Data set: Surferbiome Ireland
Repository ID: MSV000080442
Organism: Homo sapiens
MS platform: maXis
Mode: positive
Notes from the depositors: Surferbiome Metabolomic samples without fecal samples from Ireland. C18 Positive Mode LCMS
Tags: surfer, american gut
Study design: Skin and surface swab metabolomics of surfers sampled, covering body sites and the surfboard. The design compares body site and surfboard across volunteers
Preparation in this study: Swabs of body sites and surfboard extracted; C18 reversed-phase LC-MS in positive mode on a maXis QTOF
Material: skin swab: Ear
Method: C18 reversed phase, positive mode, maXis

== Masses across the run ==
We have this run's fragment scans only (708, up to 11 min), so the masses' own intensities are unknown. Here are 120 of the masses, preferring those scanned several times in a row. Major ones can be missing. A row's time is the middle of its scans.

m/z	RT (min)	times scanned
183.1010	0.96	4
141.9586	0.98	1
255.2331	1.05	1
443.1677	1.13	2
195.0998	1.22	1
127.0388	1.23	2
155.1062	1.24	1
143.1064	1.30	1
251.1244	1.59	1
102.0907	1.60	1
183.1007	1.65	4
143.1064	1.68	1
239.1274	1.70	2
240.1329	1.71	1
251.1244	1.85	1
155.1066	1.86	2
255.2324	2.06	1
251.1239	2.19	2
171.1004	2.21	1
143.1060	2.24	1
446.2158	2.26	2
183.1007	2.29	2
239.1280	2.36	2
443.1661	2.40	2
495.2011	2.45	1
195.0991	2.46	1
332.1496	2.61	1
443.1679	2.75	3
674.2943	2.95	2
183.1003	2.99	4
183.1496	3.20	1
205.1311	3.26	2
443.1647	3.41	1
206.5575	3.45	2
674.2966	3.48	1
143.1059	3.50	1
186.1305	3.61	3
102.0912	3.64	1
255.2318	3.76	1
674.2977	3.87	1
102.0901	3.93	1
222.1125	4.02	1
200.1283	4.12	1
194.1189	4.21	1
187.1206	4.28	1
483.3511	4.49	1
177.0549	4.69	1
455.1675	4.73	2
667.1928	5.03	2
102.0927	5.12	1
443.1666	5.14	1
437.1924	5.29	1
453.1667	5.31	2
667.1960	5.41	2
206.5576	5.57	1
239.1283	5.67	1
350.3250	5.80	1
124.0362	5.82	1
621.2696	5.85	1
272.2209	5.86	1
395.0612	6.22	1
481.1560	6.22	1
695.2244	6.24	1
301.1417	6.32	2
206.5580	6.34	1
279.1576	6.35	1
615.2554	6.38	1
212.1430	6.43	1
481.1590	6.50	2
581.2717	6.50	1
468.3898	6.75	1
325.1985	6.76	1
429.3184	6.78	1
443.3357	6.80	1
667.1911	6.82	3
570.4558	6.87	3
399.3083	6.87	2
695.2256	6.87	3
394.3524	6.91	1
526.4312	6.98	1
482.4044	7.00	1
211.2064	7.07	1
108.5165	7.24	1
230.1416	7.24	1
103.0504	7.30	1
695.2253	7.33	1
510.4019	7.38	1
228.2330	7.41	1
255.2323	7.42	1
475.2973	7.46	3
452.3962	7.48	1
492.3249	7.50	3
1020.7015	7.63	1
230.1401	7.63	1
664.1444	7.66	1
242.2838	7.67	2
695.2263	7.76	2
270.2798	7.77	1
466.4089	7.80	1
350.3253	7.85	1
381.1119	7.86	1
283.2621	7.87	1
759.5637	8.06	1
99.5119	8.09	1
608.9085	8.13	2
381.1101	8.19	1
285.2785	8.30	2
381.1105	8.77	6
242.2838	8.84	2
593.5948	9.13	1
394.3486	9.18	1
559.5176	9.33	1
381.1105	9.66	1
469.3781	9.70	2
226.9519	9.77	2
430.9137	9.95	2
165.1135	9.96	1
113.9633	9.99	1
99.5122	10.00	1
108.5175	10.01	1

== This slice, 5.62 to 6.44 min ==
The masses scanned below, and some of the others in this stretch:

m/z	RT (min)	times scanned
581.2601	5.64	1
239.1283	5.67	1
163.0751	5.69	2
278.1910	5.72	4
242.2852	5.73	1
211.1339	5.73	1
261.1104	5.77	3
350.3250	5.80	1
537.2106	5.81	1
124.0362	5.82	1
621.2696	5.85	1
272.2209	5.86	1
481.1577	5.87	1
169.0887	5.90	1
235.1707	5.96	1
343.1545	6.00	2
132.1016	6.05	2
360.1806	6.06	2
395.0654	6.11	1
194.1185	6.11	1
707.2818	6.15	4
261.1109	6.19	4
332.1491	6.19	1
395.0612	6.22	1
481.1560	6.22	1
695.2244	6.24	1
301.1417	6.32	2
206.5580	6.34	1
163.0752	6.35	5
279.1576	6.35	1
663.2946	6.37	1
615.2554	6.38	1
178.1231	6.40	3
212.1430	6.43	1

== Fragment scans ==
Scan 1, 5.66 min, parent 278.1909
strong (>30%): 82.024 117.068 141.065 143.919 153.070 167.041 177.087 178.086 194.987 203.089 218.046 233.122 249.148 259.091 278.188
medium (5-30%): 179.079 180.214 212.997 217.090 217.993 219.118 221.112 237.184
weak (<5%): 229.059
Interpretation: Ion formula probably C20H24N+. Some main peaks are unassigned, so the spectrum may be mixed.

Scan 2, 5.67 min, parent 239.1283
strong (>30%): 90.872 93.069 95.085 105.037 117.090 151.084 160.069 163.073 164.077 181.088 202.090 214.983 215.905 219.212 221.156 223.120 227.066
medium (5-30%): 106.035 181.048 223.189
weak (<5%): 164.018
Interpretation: Ion formula C13H19O4+; adduct and structure open. A better scan would help confirm this. Some main peaks are unassigned, so the spectrum may be mixed.

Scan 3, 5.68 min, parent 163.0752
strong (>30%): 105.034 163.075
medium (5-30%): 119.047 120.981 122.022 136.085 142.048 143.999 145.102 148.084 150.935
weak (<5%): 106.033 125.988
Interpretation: Ion formula C10H11O2+; adduct and structure open. A better scan would help confirm this.

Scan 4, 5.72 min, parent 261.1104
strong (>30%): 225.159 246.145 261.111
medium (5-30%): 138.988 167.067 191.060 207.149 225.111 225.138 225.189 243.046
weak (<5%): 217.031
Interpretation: Ion formula probably C13H18NaO4+. Another ion of the same compound would help confirm this.

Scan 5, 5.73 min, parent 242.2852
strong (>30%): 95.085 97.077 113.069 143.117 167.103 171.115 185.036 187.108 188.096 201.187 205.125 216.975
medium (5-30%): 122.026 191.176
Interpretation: No confident formula. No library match.

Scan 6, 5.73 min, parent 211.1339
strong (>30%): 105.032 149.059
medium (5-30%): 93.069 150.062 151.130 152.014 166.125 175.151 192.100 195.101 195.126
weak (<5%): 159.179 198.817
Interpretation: Ion formula probably C12H19O3+. Another ion of the same compound would help confirm this.

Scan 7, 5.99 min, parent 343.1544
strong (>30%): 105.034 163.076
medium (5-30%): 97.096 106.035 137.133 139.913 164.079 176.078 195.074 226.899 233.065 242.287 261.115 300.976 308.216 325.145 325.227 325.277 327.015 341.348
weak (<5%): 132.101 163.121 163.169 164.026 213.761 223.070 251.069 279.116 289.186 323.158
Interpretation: [M+H]+ of C20H22O5; best candidate, uncertain: Di(propylene glycol) dibenzoate, CC(COCC(C)OC(=O)c1ccccc1)OC(=O)c1ccccc1. A better scan would help confirm this. Confidence 0.59.
Annotated peaks: 105.034 = C7H5O+; 137.133 = C10H17+; 163.076 = C10H11O2+ (loss of C10H12O3); 325.145 = C20H21O4+ (loss of H2O)
Possible structures for C20H22O5 [M+H]+ (probability): Di(propylene glycol) dibenzoate, CC(COCC(C)OC(=O)c1ccccc1)OC(=O)c1ccccc1 0.59; 2-(2-benzoyloxypropoxy)propyl benzoate, CC(COC(=O)c1ccccc1)OCC(C)OC(=O)c1ccccc1 0.08; 3-(3-benzoyloxypropoxy)propyl benzoate, O=C(OCCCOCCCOC(=O)c1ccccc1)c1ccccc1 0.06; other 0.27

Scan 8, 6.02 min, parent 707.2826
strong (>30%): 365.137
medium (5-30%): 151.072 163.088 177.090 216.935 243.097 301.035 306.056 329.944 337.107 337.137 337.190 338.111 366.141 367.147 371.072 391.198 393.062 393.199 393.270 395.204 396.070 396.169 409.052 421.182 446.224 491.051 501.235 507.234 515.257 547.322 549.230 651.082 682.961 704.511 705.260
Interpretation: [2M+Na]+ of C20H22O5; best candidate, uncertain: Di(propylene glycol) dibenzoate, CC(COCC(C)OC(=O)c1ccccc1)OC(=O)c1ccccc1. Another ion of the same compound would help confirm this. Confidence 0.58.
Annotated peaks: 151.072 = C7H12NaO2+; 177.090 = C11H13O2+; 301.035 = C15H9O7+; 391.198 = C18H31O9+; 393.062 = C21H13O8+; 409.052 = C19H14NaO9+; 549.230 = C35H33O6+ (loss of C5H11NaO4)

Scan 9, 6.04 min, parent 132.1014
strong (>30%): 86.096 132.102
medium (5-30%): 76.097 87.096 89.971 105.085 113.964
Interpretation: Ion formula probably C6H14NO2+. Confidence 0.78.
Annotated peaks: 86.096 = C5H12N+ (loss of CH2O2); 132.102 = C6H14NO2+ precursor
Possible structures for C6H13NO2 [M+H]+ (probability): Leucine, CC(C)CC(N)C(=O)O 0.13; other 0.87

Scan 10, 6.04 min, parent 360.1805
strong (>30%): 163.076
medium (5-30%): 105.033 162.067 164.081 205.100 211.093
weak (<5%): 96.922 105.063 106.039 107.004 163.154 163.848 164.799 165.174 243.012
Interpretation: Ion formula C20H26NO5+; adduct and structure open. A better scan would help confirm this. Confidence 0.95.
Annotated peaks: 105.033 = C7H5O+; 163.076 = C10H11O2+ (loss of C10H15NO3)

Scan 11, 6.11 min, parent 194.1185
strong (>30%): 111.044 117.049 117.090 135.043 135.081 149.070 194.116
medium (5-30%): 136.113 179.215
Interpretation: Ion formula probably C11H16NO2+. Confidence 0.89.
Annotated peaks: 111.044 = C6H7O2+ (loss of C5H9N); 117.090 = C6H13O2+ (loss of C5H3N); 135.043 = C8H7O2+ (loss of C3H9N); 135.081 = C9H11O+ (loss of C2H5NO); 194.116 = C11H16NO2+ precursor

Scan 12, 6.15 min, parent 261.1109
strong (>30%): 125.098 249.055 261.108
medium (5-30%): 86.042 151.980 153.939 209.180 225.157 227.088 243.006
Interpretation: Ion formula probably C13H18NaO4+. Another ion of the same compound would help confirm this. Some main peaks are unassigned, so the spectrum may be mixed.

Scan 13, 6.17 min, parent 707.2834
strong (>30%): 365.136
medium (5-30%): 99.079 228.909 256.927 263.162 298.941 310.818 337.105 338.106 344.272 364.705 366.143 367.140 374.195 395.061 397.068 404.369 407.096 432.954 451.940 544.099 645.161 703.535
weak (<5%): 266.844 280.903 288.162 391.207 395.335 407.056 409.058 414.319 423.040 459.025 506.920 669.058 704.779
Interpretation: Ion formula probably C40H44NaO10+. Confidence 0.54.
Annotated peaks: 263.162 = C14H24NaO3+; 337.105 = C18H18NaO5+; 365.136 = C20H22NaO5+; 367.140 = C18H23O8+; 397.068 = C22H14NaO6+; 409.058 = C21H13O9+

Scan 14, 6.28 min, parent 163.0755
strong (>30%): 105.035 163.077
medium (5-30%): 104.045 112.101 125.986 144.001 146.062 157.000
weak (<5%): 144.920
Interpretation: Ion formula probably C10H11O2+. Some main peaks are unassigned, so the spectrum may be mixed.

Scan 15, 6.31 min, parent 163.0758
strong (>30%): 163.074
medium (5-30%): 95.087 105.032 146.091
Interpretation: Ion formula probably C10H11O2+. A better scan would help confirm this.

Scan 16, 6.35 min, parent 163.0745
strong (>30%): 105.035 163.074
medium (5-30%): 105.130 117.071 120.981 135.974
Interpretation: Ion formula probably C10H11O2+. A better scan would help confirm this.

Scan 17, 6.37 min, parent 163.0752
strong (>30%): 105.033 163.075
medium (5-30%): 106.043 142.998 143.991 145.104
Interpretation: Ion C10H11O2+, likely [M+H]+ of C10H10O2; structure open.

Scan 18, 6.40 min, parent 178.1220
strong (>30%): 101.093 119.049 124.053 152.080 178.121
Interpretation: Ion formula probably C11H16NO+. A better scan would help confirm this.

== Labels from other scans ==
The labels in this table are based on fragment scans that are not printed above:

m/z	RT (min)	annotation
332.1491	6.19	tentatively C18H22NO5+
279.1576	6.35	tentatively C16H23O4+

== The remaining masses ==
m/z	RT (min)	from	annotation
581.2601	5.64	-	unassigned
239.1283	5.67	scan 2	probably C13H19O4+ (the spectrum may be mixed)
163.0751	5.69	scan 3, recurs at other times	probably C10H11O2+ (perhaps background, or a peak's tail)
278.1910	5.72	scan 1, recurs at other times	tentatively C20H24N+ (the spectrum may be mixed) (perhaps background, or a peak's tail)
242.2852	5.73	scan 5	unassigned
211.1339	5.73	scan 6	tentatively C12H19O3+
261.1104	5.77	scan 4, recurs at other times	tentatively C13H18NaO4+ (perhaps background, or a peak's tail)
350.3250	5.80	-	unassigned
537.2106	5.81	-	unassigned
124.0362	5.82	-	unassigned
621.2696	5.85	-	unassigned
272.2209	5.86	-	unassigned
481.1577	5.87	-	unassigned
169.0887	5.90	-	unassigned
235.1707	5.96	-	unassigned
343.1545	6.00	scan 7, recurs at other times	tentatively Di(propylene glycol) dibenzoate, C20H22O5 [M+H]+, usually a lab contaminant (perhaps background, or a peak's tail)
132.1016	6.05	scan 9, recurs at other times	tentatively C6H14NO2+ (perhaps background, or a peak's tail)
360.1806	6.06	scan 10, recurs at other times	probably C20H26NO5+ (perhaps background, or a peak's tail)
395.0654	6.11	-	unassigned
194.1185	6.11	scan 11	tentatively C11H16NO2+
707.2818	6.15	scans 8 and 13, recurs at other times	tentatively Di(propylene glycol) dibenzoate, C20H22O5 [2M+Na]+, usually a lab contaminant (perhaps background, or a peak's tail)
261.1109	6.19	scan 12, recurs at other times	tentatively C13H18NaO4+ (the spectrum may be mixed) (perhaps background, or a peak's tail)
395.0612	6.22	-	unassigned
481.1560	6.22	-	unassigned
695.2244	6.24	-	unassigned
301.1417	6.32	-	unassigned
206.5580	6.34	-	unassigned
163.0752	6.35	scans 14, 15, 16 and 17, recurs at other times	probably C10H10O2 [M+H]+ (perhaps background, or a peak's tail)
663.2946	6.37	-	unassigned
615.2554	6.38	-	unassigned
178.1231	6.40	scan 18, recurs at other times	tentatively C11H16NO+ (perhaps background, or a peak's tail)
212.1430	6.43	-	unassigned